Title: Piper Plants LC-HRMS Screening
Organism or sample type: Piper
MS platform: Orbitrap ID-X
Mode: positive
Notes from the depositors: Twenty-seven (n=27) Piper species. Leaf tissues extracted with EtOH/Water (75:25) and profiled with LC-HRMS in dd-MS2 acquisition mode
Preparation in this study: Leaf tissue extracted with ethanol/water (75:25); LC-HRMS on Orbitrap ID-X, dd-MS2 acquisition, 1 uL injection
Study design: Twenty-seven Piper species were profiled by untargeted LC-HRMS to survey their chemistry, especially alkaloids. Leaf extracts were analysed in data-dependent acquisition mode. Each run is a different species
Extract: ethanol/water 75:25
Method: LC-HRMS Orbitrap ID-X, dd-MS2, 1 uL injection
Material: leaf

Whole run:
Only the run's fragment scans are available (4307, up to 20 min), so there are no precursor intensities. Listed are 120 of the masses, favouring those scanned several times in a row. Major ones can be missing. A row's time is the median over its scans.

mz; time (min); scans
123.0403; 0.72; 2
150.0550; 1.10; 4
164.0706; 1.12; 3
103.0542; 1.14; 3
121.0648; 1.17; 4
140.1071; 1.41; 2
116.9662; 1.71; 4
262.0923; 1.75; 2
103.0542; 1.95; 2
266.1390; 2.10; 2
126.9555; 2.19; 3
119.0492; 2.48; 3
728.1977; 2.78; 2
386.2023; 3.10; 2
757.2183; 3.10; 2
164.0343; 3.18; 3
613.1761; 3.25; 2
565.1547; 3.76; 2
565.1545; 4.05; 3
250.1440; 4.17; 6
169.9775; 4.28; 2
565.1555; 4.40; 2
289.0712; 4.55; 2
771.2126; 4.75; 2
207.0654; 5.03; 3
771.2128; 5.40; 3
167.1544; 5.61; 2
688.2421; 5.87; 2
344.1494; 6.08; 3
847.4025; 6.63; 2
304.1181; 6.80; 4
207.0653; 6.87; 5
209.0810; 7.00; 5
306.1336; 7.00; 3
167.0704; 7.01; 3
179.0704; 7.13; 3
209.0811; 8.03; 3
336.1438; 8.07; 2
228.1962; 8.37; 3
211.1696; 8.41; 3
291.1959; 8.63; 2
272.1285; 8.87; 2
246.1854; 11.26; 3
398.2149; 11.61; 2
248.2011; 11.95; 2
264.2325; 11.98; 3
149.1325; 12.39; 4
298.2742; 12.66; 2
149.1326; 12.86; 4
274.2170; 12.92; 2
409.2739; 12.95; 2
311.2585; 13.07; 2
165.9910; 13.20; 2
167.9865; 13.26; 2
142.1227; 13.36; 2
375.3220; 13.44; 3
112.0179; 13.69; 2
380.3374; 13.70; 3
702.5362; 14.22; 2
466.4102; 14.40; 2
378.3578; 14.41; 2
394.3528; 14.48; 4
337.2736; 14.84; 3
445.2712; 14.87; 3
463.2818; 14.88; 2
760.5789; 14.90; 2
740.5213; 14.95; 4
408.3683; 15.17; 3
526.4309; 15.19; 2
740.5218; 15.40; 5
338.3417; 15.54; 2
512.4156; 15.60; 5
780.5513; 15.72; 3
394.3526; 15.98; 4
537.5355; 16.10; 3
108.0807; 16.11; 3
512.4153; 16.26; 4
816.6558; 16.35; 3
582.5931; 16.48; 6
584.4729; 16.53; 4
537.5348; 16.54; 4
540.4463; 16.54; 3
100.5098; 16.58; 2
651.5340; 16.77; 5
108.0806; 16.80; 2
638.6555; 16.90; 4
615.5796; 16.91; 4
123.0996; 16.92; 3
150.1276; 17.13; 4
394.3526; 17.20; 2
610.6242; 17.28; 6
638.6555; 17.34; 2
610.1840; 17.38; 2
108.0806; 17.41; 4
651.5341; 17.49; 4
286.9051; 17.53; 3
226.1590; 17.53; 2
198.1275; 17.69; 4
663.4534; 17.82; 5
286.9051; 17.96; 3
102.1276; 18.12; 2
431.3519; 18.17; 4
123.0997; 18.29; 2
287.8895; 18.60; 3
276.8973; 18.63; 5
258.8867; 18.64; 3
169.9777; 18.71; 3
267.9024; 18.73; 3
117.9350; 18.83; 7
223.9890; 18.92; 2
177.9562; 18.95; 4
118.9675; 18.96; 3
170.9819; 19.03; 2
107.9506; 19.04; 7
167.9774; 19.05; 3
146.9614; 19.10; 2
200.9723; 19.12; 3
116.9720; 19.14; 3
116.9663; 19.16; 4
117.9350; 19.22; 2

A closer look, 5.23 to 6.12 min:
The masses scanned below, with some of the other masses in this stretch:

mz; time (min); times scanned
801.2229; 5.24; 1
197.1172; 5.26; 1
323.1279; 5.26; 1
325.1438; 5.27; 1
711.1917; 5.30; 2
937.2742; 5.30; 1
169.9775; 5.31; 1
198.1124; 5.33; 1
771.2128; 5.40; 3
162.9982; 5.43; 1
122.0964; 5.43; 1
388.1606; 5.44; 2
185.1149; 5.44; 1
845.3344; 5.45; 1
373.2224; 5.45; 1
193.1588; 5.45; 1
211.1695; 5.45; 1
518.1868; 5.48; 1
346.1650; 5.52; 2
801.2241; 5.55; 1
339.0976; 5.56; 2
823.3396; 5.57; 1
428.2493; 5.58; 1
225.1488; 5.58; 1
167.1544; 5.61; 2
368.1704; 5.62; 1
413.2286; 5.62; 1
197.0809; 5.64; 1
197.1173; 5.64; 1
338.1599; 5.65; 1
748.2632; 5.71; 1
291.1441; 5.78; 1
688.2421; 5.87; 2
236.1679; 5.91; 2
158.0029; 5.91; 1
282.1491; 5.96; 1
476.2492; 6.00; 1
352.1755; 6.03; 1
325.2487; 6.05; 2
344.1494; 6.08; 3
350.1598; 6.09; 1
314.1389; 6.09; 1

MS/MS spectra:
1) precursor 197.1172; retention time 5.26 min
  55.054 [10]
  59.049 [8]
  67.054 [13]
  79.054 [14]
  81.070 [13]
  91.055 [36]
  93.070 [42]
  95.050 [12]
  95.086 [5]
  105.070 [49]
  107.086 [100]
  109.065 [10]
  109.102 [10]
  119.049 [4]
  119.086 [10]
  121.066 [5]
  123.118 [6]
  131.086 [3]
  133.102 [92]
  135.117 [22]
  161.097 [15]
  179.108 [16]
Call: C11H17O3+; most likely C11H16O3 as [M+H]+. No structure assigned. (p = 0.95).
Candidates for C11H16O3 [M+H]+, with the chance of each: Loliolide, CC1(C)CC(O)CC2(C)OC(=O)C=C12: 28%; 9-ethyl-8-hydroxy-4-oxatricyclo[5.2.1.02,6]decan-3-one, CCC1C(O)C2CC1C1C(=O)OCC21: 9%; 8-hydroxy-5,5-dimethyl-4-oxatricyclo[5.2.1.02,6]decan-3-one, CC1(C)OC(=O)C2C3CC(O)C(C3)C21: 7%; 8-ethyl-9-hydroxy-4-oxatricyclo[5.2.1.02,6]decan-3-one, CCC1C(O)C2CC1C1COC(=O)C21: 6%; none of these: 50%
Fragment ions: 55.054 C4H7+; 59.049 C3H7O+; 67.054 C5H7+; 79.054 C6H7+; 81.070 C6H9+; 91.055 C7H7+; 93.070 C7H9+; 95.050 C6H7O+; 95.086 C7H11+; 105.070 C8H9+ (loss of C3H8O3); 107.086 C8H11+ (loss of C3H6O3); 109.065 C7H9O+ (loss of C4H8O2); 109.102 C8H13+ (loss of C3H4O3); 119.086 C9H11+ (loss of C2H6O3); 121.066 C8H9O+ (loss of C3H8O2); 123.118 C9H15+ (loss of C2H2O3); 133.102 C10H13+ (loss of CH2O2 + H2O); 135.117 C10H15+ (loss of CH2O3)

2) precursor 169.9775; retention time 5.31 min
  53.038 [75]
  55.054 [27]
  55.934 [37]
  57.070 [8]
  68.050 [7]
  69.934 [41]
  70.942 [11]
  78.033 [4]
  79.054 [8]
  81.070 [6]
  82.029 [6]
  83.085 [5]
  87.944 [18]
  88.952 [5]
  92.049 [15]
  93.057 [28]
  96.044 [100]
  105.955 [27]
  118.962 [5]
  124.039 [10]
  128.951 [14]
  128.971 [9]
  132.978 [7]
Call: No formula scored well. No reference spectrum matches.

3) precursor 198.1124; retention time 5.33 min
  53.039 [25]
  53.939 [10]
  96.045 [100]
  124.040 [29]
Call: Composition C10H16NO3+; not identified further. (p = 0.99).
Fragment ions: 53.039 C4H5+; 96.045 C5H6NO+; 124.040 C6H6NO2+ (loss of C4H10O)

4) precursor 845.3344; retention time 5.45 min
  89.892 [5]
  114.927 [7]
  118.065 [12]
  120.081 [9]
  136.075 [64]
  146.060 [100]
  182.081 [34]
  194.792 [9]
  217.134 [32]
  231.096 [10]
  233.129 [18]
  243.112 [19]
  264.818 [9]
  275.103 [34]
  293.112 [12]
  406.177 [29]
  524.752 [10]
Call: Small ions: 136.075 C8H10NO+, 120.081 C8H10N+, 118.065 C8H8N+. Possible markers: 136.075 (tyrosine immonium). No formula scored well. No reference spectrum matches.

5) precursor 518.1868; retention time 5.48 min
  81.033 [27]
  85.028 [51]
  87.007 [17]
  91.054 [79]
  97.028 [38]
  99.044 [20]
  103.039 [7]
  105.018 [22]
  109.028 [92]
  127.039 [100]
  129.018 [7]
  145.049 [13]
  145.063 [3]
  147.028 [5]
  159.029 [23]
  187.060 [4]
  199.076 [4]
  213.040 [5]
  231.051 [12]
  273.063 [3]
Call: C22H32NO13+; most likely C22H28O13 as [M+NH4]+. No structure assigned. (p = 0.99).
Fragment ions: 81.033 C5H5O+; 85.028 C4H5O2+; 87.007 C3H3O3+; 91.054 C7H7+; 97.028 C5H5O2+; 99.044 C5H7O2+; 103.039 C4H7O3+; 105.018 C3H5O4+; 109.028 C6H5O2+; 127.039 C6H7O3+; 129.018 C5H5O4+; 145.049 C6H9O4+; 147.028 C5H7O5+; 159.029 C6H7O5+; 199.076 C13H11O2+; 213.040 C9H9O6+

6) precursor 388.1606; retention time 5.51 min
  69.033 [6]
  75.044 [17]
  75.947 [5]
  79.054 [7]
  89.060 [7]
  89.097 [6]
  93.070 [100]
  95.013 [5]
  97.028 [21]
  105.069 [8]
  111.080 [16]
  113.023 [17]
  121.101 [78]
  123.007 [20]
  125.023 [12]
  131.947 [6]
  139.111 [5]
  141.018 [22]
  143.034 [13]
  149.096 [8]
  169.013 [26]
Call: C17H26NO9+; most likely C17H22O9 as [M+NH4]+. No structure assigned. (p = 0.96).
Fragment ions: 69.033 C4H5O+; 75.044 C3H7O2+; 79.054 C6H7+; 89.060 C4H9O2+; 89.097 C5H13O+; 93.070 C7H9+; 95.013 C5H3O2+; 97.028 C5H5O2+; 105.069 C8H9+; 111.080 C7H11O+; 113.023 C5H5O3+; 121.101 C9H13+; 125.023 C6H5O3+; 139.111 C9H15O+; 141.018 C6H5O4+; 143.034 C6H7O4+; 149.096 C10H13O+; 169.013 C7H5O5+

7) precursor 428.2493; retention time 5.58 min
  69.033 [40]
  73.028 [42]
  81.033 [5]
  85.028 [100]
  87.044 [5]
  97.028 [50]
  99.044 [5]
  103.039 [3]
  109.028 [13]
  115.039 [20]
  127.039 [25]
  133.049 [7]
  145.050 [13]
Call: C18H38NO10+; most likely C18H34O10 as [M+NH4]+. No structure assigned. (p = 0.98). Likely class: Fatty Acyls.
Candidates for C18H34O10 [M+NH4]+, with the chance of each: CCCCCCCOC1OC(COC2OCC(O)C(O)C2O)C(O)C(O)C1O (in silico): 20%; none of these: 80%
Fragment ions: 69.033 C4H5O+; 73.028 C3H5O2+; 81.033 C5H5O+; 85.028 C4H5O2+; 87.044 C4H7O2+; 97.028 C5H5O2+; 99.044 C5H7O2+; 109.028 C6H5O2+; 115.039 C5H7O3+; 127.039 C6H7O3+; 133.049 C5H9O4+; 145.050 C6H9O4+

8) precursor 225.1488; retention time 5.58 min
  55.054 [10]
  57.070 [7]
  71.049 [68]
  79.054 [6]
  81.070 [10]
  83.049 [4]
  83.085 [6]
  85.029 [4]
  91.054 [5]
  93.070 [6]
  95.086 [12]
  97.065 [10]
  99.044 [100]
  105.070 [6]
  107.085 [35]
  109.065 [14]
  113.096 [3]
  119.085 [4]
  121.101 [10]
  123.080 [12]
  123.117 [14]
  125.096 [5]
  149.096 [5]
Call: Composition C13H21O3+; not identified further. (p = 1.00).
Fragment ions: 55.054 C4H7+; 57.070 C4H9+; 71.049 C4H7O+; 79.054 C6H7+; 81.070 C6H9+; 83.085 C6H11+; 85.029 C4H5O2+; 91.054 C7H7+; 93.070 C7H9+; 95.086 C7H11+; 97.065 C6H9O+; 99.044 C5H7O2+; 105.070 C8H9+; 107.085 C8H11+; 109.065 C7H9O+; 119.085 C9H11+; 121.101 C9H13+; 123.080 C8H11O+; 123.117 C9H15+; 125.096 C8H13O+; 149.096 C10H13O+ (loss of C3H8O2)

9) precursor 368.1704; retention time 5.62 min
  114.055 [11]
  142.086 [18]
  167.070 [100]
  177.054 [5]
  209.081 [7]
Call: Composition C18H26NO7+; not identified further. (p = 0.99).
Fragment ions: 114.055 C5H8NO2+; 142.086 C7H12NO2+; 167.070 C9H11O3+; 177.054 C10H9O3+; 209.081 C11H13O4+

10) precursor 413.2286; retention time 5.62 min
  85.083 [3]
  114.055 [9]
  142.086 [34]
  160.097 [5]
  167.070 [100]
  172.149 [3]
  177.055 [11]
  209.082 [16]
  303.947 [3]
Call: Small ions: 167.070 C9H11O3+, 142.086 C7H12NO2+, 114.055 C5H8NO2+. No formula scored well. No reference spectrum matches.

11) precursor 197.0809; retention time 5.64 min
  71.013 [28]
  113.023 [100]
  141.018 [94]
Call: C10H13O4+; most likely C10H12O4 as [M+H]+. No structure assigned. (p = 0.87).
Candidates for C10H12O4 [M+H]+, with the chance of each: CCOC1=CC(=O)C(OCC)=CC1=O: 39%; 2,6-diethoxycyclohexa-2,5-diene-1,4-dione, CCOC1=CC(=O)C=C(OCC)C1=O: 12%; 2,3-diethoxycyclohexa-2,5-diene-1,4-dione, CCOC1=C(OCC)C(=O)C=CC1=O: 7%; 4,5-diethoxycyclohexa-3,5-diene-1,2-dione, CCOC1=CC(=O)C(=O)C=C1OCC: 5%; none of these: 37%
Fragment ions: 71.013 C3H3O2+; 113.023 C5H5O3+ (loss of C5H8O); 141.018 C6H5O4+ (loss of C4H8)

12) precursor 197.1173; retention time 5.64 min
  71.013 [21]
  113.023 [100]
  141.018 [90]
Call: Composition C11H17O3+; not identified further. (p = 0.95).
Candidates for C11H16O3 [M+H]+, with the chance of each: Hexyl 2-furoate, CCCCCCOC(=O)c1ccco1: 25%; none of these: 75%
Fragment ions: 71.013 C3H3O2+; 113.023 C5H5O3+ (loss of C6H12)

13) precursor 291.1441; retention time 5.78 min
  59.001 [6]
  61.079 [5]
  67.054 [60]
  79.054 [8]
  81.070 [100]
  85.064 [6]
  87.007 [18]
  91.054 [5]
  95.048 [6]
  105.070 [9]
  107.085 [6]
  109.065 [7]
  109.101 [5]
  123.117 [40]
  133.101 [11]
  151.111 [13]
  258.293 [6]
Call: C13H23O7+; most likely C13H22O7 as [M+H]+. No structure assigned. (p = 0.95).
Fragment ions: 67.054 C5H7+; 79.054 C6H7+; 81.070 C6H9+; 85.064 C5H9O+; 87.007 C3H3O3+; 91.054 C7H7+; 105.070 C8H9+; 107.085 C8H11+; 109.065 C7H9O+; 109.101 C8H13+; 123.117 C9H15+; 133.101 C10H13+; 151.111 C10H15O+

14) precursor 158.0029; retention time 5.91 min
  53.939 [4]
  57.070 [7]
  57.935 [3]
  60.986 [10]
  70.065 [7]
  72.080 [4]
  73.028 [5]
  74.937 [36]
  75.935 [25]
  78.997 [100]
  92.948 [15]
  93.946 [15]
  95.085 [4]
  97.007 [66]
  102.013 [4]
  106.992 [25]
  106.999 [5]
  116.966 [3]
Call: No formula scored well. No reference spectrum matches.

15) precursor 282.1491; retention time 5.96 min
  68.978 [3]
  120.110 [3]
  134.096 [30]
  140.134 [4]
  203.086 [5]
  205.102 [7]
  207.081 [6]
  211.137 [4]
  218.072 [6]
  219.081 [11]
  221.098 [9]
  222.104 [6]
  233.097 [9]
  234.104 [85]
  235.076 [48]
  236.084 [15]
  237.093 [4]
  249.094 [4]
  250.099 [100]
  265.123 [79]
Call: C18H20NO2+; most likely C18H19NO2 as [M+H]+. No structure assigned. (p = 0.98). Likely class: Aporphines.
Fragment ions: 134.096 C9H12N+; 207.081 C15H11O+ (loss of C3H9NO); 219.081 C16H11O+; 234.104 C17H14O+•; 250.099 C17H14O2+•; 265.123 C18H17O2+ (loss of NH3)

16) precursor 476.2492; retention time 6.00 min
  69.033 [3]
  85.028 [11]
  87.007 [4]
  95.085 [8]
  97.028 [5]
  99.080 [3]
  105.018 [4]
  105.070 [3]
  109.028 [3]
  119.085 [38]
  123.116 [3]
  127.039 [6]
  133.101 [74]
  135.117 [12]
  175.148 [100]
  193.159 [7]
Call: C22H38NO10+; most likely C22H34O10 as [M+NH4]+. No structure assigned. (p = 0.98). Likely class: Prenol lipids.
Fragment ions: 85.028 C4H5O2+; 95.085 C7H11+; 97.028 C5H5O2+; 119.085 C9H11+; 127.039 C6H7O3+; 133.101 C10H13+; 135.117 C10H15+; 175.148 C13H19+; 193.159 C13H21O+

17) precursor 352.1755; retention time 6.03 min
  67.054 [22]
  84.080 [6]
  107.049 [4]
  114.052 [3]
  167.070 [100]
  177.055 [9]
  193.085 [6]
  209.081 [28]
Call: Ion formula probably C18H26NO6+. (p = 0.71).
Fragment ions: 67.054 C5H7+; 84.080 C5H10N+; 107.049 C7H7O+; 167.070 C9H11O3+; 177.055 C10H9O3+; 193.085 C11H13O3+; 209.081 C11H13O4+

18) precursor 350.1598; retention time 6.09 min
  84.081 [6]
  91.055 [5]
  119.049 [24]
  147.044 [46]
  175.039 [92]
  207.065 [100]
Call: Composition C18H24NO6+; not identified further. (p = 0.98). Likely class: Cinnamic acids and derivatives.
Fragment ions: 84.081 C5H10N+; 91.055 C7H7+; 119.049 C8H7O+; 147.044 C9H7O2+; 175.039 C10H7O3+; 207.065 C11H11O4+

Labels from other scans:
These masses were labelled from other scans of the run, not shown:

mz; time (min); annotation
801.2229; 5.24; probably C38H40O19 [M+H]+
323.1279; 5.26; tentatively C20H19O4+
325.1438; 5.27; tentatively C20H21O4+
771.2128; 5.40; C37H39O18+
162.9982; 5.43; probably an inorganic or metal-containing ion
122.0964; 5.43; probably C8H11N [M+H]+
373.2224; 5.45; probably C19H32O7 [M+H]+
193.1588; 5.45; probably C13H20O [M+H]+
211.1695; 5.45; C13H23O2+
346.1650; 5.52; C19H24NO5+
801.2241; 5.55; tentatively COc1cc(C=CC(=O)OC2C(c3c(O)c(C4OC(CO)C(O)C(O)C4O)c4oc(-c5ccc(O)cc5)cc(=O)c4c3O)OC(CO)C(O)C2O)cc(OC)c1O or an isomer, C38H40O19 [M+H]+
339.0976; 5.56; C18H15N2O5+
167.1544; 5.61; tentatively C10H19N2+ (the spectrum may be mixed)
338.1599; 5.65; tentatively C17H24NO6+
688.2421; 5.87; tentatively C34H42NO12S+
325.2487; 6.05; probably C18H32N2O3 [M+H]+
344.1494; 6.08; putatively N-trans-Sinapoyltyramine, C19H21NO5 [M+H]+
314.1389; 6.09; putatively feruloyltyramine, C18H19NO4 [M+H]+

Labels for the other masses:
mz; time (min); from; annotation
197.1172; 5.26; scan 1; probably C11H16O3 [M+H]+
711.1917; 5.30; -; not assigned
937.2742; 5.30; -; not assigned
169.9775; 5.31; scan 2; not assigned
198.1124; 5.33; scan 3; C10H16NO3+
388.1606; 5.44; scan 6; probably C17H22O9 [M+NH4]+
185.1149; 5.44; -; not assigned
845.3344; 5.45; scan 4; not assigned
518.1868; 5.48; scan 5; probably C22H28O13 [M+NH4]+
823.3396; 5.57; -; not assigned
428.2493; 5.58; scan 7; probably C18H34O10 [M+NH4]+
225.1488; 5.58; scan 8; C13H21O3+
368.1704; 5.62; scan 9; C18H26NO7+
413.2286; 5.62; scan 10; not assigned
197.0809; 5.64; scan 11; probably C10H12O4 [M+H]+
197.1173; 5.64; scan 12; C11H17O3+
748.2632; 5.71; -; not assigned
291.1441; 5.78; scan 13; probably C13H22O7 [M+H]+
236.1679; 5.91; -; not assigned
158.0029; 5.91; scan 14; not assigned
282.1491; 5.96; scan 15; probably C18H19NO2 [M+H]+
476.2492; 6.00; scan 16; probably C22H34O10 [M+NH4]+
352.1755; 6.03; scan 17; tentatively C18H26NO6+
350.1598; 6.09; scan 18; C18H24NO6+